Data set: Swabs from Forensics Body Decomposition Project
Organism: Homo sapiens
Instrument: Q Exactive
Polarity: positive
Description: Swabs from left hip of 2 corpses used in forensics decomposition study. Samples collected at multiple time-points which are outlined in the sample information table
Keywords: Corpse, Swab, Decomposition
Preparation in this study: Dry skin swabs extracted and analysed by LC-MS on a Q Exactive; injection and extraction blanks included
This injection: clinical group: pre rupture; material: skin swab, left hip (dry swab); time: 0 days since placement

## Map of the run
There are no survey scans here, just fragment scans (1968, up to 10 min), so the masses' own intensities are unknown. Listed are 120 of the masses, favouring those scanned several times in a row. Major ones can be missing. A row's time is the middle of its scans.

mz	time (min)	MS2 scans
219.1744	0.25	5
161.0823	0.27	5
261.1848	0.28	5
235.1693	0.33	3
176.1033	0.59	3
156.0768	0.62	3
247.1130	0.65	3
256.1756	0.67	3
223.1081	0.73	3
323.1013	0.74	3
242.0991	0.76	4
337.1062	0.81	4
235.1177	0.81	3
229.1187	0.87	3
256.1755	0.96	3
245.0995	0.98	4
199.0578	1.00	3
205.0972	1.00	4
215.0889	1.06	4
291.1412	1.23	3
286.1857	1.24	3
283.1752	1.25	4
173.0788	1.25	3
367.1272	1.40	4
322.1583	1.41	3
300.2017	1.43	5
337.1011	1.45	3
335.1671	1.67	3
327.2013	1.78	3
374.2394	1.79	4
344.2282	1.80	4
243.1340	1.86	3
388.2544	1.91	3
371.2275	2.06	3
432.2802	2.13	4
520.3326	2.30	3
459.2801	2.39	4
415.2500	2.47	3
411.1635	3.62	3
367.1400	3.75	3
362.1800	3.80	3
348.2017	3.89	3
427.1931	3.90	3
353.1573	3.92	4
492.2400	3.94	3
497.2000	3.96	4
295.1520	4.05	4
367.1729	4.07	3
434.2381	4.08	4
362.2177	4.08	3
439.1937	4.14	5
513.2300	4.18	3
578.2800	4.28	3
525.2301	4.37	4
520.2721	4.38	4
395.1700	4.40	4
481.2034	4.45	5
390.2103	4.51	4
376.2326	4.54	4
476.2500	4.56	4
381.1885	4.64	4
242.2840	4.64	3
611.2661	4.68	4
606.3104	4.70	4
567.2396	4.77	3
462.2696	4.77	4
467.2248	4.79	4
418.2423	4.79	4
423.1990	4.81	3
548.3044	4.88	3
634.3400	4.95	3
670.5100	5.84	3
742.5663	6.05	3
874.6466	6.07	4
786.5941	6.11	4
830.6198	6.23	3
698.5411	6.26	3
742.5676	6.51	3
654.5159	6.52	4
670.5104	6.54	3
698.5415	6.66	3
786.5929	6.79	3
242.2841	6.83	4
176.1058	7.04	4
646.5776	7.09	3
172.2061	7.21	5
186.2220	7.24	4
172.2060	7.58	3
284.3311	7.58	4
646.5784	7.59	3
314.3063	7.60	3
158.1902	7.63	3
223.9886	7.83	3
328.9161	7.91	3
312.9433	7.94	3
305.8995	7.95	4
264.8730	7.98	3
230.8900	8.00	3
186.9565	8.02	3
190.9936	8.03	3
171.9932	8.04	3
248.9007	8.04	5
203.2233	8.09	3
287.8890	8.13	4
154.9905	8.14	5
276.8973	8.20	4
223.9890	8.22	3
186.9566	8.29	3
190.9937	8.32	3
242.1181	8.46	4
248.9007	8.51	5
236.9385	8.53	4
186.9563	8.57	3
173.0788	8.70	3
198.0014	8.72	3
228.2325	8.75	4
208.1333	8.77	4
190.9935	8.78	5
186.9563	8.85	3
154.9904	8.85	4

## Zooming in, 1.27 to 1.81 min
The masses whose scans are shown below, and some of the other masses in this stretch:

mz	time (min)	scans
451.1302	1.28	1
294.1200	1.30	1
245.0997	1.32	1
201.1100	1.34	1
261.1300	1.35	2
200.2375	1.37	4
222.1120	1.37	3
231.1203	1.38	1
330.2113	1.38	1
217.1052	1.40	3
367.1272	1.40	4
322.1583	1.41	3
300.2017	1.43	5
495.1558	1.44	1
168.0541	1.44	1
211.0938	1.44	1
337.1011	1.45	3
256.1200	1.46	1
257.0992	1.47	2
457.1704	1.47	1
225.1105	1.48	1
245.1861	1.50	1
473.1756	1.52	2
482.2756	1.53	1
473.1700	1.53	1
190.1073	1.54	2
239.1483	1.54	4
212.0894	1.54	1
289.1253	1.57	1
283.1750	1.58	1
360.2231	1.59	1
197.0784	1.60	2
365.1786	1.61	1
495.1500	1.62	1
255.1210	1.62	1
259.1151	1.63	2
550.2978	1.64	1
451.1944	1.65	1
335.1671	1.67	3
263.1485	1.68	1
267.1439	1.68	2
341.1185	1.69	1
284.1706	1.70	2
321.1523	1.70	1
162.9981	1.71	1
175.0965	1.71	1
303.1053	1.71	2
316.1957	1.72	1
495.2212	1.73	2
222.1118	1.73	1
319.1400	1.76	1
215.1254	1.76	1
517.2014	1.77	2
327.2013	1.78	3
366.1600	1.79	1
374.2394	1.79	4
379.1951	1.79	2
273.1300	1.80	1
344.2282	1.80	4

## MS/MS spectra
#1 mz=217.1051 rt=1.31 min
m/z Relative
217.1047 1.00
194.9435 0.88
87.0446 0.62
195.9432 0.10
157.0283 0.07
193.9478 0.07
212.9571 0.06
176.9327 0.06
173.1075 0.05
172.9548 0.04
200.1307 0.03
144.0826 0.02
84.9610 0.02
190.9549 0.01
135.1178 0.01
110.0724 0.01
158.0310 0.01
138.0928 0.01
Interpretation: Reads as inorganic or metal-containing ion. Confidence 0.80.

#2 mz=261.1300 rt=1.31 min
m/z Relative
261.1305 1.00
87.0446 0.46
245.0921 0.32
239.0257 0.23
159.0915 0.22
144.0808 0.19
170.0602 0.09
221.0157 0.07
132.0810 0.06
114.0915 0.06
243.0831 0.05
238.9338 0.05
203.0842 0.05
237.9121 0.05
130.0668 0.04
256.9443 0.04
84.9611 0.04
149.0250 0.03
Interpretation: Best ion formula, uncertain: C10H22NaO6+. Another ion of the same compound would help confirm this.

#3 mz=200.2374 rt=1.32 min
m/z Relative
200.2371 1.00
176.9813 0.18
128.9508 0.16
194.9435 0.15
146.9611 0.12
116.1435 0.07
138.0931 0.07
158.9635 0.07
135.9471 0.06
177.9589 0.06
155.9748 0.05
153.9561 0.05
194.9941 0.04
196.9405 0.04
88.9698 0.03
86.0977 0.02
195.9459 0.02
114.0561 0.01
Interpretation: Reads as inorganic or metal-containing ion. Confidence 0.80.

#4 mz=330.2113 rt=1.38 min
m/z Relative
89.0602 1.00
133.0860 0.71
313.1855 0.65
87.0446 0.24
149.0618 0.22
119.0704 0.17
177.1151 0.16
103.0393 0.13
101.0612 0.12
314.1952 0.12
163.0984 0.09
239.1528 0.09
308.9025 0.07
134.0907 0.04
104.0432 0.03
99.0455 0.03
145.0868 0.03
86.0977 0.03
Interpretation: C13H32NO8+; most likely C13H28O8 as [M+NH4]+. No structure assigned. Confidence 0.99.
Peak formulas, by exact mass: 87.0446 C4H7O2+; 89.0602 C4H9O2+; 103.0393 C4H7O3+; 119.0704 C5H11O3+; 313.1855 C13H29O8+ (NH3 lost)
Candidates for C13H28O8 [M+NH4]+, with the chance of each: OCCOCCOCCOCCOCCOCC(O)CO 0.37; not listed 0.63

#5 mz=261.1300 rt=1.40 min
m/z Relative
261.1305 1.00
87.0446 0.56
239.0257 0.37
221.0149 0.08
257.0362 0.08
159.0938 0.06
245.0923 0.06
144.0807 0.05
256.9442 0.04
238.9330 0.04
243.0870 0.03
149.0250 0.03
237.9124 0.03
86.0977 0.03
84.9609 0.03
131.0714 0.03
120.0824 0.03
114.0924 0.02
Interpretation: The ion is C10H22NaO6+. Another ion of the same compound would help confirm this.

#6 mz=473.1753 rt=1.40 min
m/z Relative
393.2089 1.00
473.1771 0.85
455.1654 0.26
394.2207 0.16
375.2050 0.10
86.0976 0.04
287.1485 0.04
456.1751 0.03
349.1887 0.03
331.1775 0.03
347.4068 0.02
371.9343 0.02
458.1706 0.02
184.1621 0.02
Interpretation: C16H35NaO12P+; most likely C16H35O12P as [M+Na]+. No structure assigned. Confidence 0.82. Class: Organic phosphoric acids and derivatives.
Peak formulas, by exact mass: 393.2089 C16H34NaO9+ (HPO3 lost); 455.1654 C16H33NaO11P+ (H2O lost); 473.1771 C16H35NaO12P+ precursor
Candidates for C16H35O12P [M+Na]+, with the chance of each: O=P(O)(O)OCCOCCOCCOCCOCCOCCOCCOCCO (in silico) 0.19; not listed 0.81

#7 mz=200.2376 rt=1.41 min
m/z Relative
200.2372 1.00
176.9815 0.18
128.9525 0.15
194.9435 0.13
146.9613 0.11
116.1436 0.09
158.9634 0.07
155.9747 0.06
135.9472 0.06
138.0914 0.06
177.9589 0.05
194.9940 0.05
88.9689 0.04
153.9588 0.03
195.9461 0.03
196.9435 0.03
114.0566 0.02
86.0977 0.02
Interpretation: Reads as inorganic or metal-containing ion. Confidence 0.80.

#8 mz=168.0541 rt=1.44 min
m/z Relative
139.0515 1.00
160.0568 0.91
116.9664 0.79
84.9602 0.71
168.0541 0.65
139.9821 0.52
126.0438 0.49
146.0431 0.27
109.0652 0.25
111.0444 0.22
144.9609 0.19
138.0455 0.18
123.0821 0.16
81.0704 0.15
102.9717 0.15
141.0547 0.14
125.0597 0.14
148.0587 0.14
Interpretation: Precursor loses C2H2O to 126.0438. No formula scored well. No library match.

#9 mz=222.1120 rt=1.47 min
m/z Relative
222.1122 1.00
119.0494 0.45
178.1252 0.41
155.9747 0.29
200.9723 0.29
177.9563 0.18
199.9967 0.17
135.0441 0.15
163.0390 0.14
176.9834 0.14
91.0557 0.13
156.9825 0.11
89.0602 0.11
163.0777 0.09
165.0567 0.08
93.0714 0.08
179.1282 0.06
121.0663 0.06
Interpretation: The ion is C12H16NO3+.

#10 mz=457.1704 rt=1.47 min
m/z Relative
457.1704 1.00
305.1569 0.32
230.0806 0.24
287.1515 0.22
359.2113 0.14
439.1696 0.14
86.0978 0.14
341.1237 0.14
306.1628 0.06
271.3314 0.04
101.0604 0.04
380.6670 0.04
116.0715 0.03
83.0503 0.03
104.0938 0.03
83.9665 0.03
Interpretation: By mass alone: 116.0715 C5H10NO2+, 101.0604 C5H9O2+, 83.0503 C5H7O+. Formula candidates: C25H30ClN2O2S+ 0.13. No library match.

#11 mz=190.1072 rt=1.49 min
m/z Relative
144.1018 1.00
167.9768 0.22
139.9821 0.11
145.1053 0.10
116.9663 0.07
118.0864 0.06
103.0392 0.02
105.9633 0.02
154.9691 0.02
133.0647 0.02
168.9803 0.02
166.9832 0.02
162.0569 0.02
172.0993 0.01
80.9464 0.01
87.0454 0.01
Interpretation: The ion is C8H16NO4+. Confidence 1.00. Class: Carboxylic acids and derivatives.
Peak formulas, by exact mass: 118.0864 C5H12NO2+ (C3H4O2 lost); 144.1018 C7H14NO2+ (CH2O2 lost)

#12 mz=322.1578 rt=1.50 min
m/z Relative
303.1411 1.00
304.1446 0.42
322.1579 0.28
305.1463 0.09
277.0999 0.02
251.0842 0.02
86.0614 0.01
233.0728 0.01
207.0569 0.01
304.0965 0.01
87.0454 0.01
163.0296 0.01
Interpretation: Best ion formula, uncertain: C19H20N3O2+.

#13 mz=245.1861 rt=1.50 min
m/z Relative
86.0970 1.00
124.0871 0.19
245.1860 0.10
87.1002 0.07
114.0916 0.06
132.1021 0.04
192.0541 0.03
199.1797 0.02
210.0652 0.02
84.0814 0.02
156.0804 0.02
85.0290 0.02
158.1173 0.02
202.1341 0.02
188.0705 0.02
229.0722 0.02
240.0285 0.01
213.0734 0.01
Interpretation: [M+H]+ of C12H24N2O3; a weak lead is Leucylleucine, CC(C)CC(N)C(=O)NC(CC(C)C)C(=O)O or something close to it. Confidence 0.51. Class: Carboxylic acids and derivatives.
Peak formulas, by exact mass: 86.0970 C5H12N+; 114.0916 C6H12NO+; 245.1860 C12H25N2O3+ precursor

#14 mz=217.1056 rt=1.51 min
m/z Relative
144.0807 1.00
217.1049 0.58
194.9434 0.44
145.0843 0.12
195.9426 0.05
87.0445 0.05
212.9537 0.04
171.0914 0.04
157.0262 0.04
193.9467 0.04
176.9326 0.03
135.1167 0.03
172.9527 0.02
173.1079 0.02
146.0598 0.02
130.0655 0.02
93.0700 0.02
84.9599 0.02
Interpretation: Reads as inorganic or metal-containing ion. A better scan would help confirm this. Confidence 0.78.

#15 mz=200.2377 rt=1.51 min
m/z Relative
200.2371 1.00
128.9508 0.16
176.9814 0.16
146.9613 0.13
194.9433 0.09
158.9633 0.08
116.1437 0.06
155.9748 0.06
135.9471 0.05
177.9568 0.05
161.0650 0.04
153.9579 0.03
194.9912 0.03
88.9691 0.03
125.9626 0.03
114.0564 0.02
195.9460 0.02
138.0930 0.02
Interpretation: Reads as inorganic or metal-containing ion. Confidence 0.80.

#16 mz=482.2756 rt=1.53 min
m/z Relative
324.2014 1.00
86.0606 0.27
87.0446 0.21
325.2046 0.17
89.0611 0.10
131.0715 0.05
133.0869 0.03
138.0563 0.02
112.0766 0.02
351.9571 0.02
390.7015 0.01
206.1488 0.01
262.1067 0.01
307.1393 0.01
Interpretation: By mass alone: 87.0446 C4H7O2+, 86.0606 C4H8NO+. No formula scored well. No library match.

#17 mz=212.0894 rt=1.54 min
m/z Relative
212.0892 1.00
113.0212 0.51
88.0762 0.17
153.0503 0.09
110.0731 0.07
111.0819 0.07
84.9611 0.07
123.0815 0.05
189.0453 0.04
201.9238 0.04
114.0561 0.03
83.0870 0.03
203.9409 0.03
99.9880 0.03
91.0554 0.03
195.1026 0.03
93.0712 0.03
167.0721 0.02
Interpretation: C8H15NNaO4+; most likely C8H15NO4 as [M+Na]+. No structure assigned. Confidence 0.90. Class: Carboxylic acids and derivatives. Another ion of the same compound would help confirm this.
Peak formulas, by exact mass: 88.0762 C4H10NO+; 91.0554 C7H7+; 113.0212 C3H6NaO3+ (C5H9NO lost); 114.0561 C5H8NO2+ (C3H7NaO2 lost); 123.0815 C8H11O+; 212.0892 C8H15NNaO4+ precursor

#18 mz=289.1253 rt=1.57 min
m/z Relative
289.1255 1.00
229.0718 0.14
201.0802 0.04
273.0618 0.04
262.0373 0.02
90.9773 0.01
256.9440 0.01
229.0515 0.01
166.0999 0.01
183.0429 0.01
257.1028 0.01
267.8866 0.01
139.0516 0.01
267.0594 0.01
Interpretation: The ion is C11H22NaO7+. Another ion of the same compound would help confirm this.

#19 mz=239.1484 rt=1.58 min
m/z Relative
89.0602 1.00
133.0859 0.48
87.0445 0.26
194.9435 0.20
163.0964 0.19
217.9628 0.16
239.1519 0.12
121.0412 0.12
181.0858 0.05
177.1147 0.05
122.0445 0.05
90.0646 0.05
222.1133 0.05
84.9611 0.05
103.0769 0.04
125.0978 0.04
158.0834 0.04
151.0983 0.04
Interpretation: Tentatively pentaethylene glycol, OCCOCCOCCOCCOCCO (C10H22O6, [M+H]+). Confidence 0.54. Class: Organooxygen compounds.
Peak formulas, by exact mass: 87.0445 C4H7O2+; 89.0602 C4H9O2+; 163.0964 C7H15O4+ (C3H8O2 lost); 239.1519 C10H23O6+ precursor
Candidates for C10H22O6 [M+H]+, with the chance of each: pentaethylene glycol, OCCOCCOCCOCCOCCO 0.54; not listed 0.46

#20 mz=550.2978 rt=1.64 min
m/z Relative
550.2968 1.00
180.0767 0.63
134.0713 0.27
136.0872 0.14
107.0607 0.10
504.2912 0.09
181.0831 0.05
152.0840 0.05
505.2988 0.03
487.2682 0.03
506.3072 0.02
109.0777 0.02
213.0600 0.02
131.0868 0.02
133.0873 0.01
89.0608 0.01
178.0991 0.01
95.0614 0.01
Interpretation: Precursor loses CH2O2 to 504.2912. By mass alone: 107.0607 C6H7N2+. Formula candidates: C24H44N3O11+ 0.35. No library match.

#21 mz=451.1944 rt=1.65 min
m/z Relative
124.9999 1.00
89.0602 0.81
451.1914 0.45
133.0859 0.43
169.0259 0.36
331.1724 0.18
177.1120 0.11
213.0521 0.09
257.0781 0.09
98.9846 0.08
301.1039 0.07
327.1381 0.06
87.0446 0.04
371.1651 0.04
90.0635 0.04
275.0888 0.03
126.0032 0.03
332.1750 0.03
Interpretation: C16H36O12P+; most likely C16H35O12P as [M+H]+. No structure assigned. Confidence 0.92. Class: Organic phosphoric acids and derivatives.
Peak formulas, by exact mass: 87.0446 C4H7O2+; 89.0602 C4H9O2+; 98.9846 H4O4P+; 124.9999 C2H6O4P+; 169.0259 C4H10O5P+; 213.0521 C6H14O6P+; 257.0781 C8H18O7P+; 301.1039 C10H22O8P+; 451.1914 C16H36O12P+ precursor
Candidates for C16H35O12P [M+H]+, with the chance of each: O=P(O)(O)OCCOCCOCCOCCOCCOCCOCCOCCO (in silico) 0.10; O=P(O)(OCCOCCOCCOCCO)OCCOCCOCCOCCO (in silico) 0.06; not listed 0.84

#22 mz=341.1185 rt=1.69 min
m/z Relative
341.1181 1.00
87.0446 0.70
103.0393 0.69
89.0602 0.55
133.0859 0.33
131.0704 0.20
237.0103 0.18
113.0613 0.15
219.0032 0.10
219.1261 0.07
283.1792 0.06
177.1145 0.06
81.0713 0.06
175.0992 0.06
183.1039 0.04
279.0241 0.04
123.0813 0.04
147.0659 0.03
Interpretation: By mass alone: 123.0813 C8H11O+, 103.0393 C4H7O3+, 89.0602 C4H9O2+, 87.0446 C4H7O2+. Formula candidates: C11H21N2O10+ 0.13. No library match.

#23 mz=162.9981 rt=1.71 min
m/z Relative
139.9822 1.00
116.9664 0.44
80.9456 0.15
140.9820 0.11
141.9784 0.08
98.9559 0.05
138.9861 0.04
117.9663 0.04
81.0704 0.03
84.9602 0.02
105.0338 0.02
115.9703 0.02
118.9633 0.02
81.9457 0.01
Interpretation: Reads as inorganic or metal-containing ion. Confidence 0.80.

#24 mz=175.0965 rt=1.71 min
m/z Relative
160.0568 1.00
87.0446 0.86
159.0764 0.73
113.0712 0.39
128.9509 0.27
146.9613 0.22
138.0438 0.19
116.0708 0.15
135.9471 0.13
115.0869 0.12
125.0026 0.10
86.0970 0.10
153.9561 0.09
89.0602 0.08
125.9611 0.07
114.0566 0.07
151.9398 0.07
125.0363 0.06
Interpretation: C8H15O4+; most likely C8H14O4 as [M+H]+. No structure assigned. Some main peaks are unassigned, so the spectrum may be mixed.

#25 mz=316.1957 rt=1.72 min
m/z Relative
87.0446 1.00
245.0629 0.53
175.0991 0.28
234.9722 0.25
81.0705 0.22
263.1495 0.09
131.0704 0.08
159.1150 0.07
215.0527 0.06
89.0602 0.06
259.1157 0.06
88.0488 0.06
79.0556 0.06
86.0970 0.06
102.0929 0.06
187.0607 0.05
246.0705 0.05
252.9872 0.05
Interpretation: By mass alone: 89.0602 C4H9O2+, 87.0446 C4H7O2+, 86.0970 C5H12N+, 81.0705 C6H9+. No formula scored well. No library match.

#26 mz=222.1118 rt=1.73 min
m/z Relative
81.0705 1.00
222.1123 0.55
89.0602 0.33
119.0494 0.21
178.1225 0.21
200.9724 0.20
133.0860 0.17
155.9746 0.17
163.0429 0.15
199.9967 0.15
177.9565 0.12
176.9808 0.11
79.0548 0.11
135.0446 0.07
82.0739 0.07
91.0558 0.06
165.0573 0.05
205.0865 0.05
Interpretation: C12H16NO3+; most likely C12H15NO3 as [M+H]+. No structure assigned. A better scan would help confirm this. Confidence 0.83.
Peak formulas, by exact mass: 79.0548 C6H7+; 81.0705 C6H9+; 119.0494 C8H7O+; 135.0446 C8H7O2+ (C4H9NO lost); 178.1225 C11H16NO+ (CO2 lost); 205.0865 C12H13O3+ (NH3 lost); 222.1123 C12H16NO3+ precursor

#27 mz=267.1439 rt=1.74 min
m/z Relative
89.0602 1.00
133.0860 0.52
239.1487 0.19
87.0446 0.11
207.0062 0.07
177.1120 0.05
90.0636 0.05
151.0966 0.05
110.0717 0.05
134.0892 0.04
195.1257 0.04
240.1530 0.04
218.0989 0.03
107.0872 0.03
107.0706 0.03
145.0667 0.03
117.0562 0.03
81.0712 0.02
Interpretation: C11H23O7+; most likely C11H22O7 as [M+H]+. No structure assigned. Confidence 0.94.
Peak formulas, by exact mass: 87.0446 C4H7O2+; 89.0602 C4H9O2+; 151.0966 C6H15O4+; 239.1487 C10H23O6+ (CO lost)
Candidates for C11H22O7 [M+H]+, with the chance of each: O=COCCOCCOCCOCCOCCO (in silico) 0.11; not listed 0.89

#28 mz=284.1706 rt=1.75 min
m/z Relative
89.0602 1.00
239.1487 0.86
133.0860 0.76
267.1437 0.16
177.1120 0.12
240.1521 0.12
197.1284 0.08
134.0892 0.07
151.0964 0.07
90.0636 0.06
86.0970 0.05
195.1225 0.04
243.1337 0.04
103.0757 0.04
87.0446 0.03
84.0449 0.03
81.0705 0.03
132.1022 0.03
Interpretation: Elutes with scan 27, and together they fit one molecule, C11H22O7, as [M+H]+ there and [M+NH4]+ here. The ion is then C11H26NO7+.
Peak formulas, by exact mass: 89.0602 C4H9O2+; 151.0964 C6H15O4+; 195.1225 C8H19O5+ (C3H7NO2 lost); 239.1487 C10H23O6+ (CH3NO lost); 267.1437 C11H23O7+ (NH3 lost)
Candidates for C11H22O7 [M+NH4]+, with the chance of each: O=COCCOCCOCCOCCOCCO (in silico) 0.18; not listed 0.82

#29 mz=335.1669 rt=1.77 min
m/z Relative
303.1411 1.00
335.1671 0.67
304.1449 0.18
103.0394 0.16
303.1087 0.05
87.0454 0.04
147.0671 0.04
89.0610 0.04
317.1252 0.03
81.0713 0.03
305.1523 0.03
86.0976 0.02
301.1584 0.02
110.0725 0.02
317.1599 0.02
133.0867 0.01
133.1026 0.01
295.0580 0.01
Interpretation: Precursor loses CH4O to 303.1411. By mass alone: 103.0394 C4H7O3+. No formula scored well. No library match.

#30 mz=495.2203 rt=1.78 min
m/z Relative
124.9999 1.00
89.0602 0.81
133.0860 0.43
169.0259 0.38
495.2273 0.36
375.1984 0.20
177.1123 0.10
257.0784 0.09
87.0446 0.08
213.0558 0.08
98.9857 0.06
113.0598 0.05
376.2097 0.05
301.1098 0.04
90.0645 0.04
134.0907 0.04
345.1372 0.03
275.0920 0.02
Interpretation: C18H40O13P+; most likely C18H39O13P as [M+H]+. No structure assigned. Confidence 0.97. Class: Organic phosphoric acids and derivatives.
Peak formulas, by exact mass: 87.0446 C4H7O2+; 89.0602 C4H9O2+; 113.0598 C6H9O2+; 124.9999 C2H6O4P+; 169.0259 C4H10O5P+; 213.0558 C13H9O3+; 257.0784 C8H18O7P+
Candidates for C18H39O13P [M+H]+, with the chance of each: O=P(O)(O)OCCOCCOCCOCCOCCOCCOCCOCCOCCO (in silico) 0.19; tris[2-[2-(2-hydroxyethoxy)ethoxy]ethyl] phosphate, O=P(OCCOCCOCCO)(OCCOCCOCCO)OCCOCCOCCO 0.05; not listed 0.76

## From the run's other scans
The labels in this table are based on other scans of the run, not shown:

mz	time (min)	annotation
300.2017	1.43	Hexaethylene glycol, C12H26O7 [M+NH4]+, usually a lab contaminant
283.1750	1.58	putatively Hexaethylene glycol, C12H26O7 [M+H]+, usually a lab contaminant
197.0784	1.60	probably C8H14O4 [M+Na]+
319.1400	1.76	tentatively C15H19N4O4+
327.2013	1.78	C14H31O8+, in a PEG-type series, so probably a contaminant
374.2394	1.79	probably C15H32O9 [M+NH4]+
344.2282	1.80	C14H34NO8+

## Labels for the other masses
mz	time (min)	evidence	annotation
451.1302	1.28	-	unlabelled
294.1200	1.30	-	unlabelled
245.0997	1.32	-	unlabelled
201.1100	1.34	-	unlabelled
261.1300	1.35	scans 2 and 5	tentatively C10H22NaO6+
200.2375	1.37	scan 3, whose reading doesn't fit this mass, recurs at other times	unlabelled (perhaps background, or a peak's tail)
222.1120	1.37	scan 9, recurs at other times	probably C12H16NO3+ (perhaps background, or a peak's tail)
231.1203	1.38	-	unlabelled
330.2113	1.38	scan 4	probably C13H28O8 [M+NH4]+
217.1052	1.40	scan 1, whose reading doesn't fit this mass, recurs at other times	unlabelled (perhaps background, or a peak's tail)
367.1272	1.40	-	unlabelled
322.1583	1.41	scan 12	tentatively C19H20N3O2+
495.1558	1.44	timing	probably [M+2Na-H]+ of the molecule that gives 473.1756 (C16H35O12P)
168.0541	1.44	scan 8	unlabelled
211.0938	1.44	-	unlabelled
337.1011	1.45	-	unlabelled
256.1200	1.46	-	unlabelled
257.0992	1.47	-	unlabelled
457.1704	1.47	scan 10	unlabelled
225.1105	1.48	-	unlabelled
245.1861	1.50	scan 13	tentatively Leucylleucine or an isomer, C12H24N2O3 [M+H]+
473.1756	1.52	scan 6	probably C16H35O12P [M+Na]+
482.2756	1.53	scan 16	unlabelled
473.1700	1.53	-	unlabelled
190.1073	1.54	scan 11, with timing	probably [M+H]+ of the molecule that gives 212.0894 (C8H15NO4)
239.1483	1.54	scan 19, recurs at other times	tentatively pentaethylene glycol, C10H22O6 [M+H]+, usually a lab contaminant (perhaps background, or a peak's tail)
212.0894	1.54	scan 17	probably C8H15NO4 [M+Na]+
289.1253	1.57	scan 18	probably C11H22NaO7+
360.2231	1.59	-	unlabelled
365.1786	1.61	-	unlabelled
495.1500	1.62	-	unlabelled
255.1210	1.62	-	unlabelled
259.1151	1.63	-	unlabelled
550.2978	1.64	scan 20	unlabelled
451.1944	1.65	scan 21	probably C16H35O12P [M+H]+, in a PEG-type series, so probably a contaminant
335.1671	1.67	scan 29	unlabelled
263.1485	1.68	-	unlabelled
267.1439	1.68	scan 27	probably C11H22O7 [M+H]+, in a PEG-type series, so probably a contaminant
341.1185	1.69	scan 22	unlabelled
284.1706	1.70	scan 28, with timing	probably [M+NH4]+ of the molecule that gives 267.1439 (C11H22O7), in a PEG-type series, so probably a contaminant
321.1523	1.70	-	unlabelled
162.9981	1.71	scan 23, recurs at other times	probably an inorganic or metal-containing ion (perhaps background, or a peak's tail)
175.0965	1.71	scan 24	probably C8H14O4 [M+H]+ (the spectrum may be mixed)
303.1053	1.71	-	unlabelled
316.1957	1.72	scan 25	unlabelled
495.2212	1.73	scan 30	probably C18H39O13P [M+H]+, in a PEG-type series, so probably a contaminant
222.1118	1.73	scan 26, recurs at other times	probably C12H15NO3 [M+H]+ (perhaps background, or a peak's tail)
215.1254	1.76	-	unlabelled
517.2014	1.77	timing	probably [M+Na]+ of the molecule that gives 495.2212 (C18H39O13P), in a PEG-type series, so probably a contaminant
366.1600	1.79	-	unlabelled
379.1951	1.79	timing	probably [M+Na]+ of the molecule that gives 374.2394 (C15H32O9)
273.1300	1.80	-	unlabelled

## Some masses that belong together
- At 1.52 min, 2 masses probably come from one molecule, C16H35O12P: 473.1756 [M+Na]+ and 495.1558 [M+2Na-H]+.
- At 1.54 min, 2 masses probably come from one molecule, C8H15NO4: 212.0894 [M+Na]+ and 190.1073 [M+H]+.
- At 1.68 min, 2 masses probably come from one molecule, C11H22O7, in a PEG-type series, so probably a contaminant: 267.1439 [M+H]+ and 284.1706 [M+NH4]+.
- At 1.73 min, 2 masses probably come from one molecule, C18H39O13P, in a PEG-type series, so probably a contaminant: 495.2212 [M+H]+ and 517.2014 [M+Na]+.
- At 1.79 min, 2 masses probably come from one molecule, C15H32O9: 374.2394 [M+NH4]+ and 379.1951 [M+Na]+.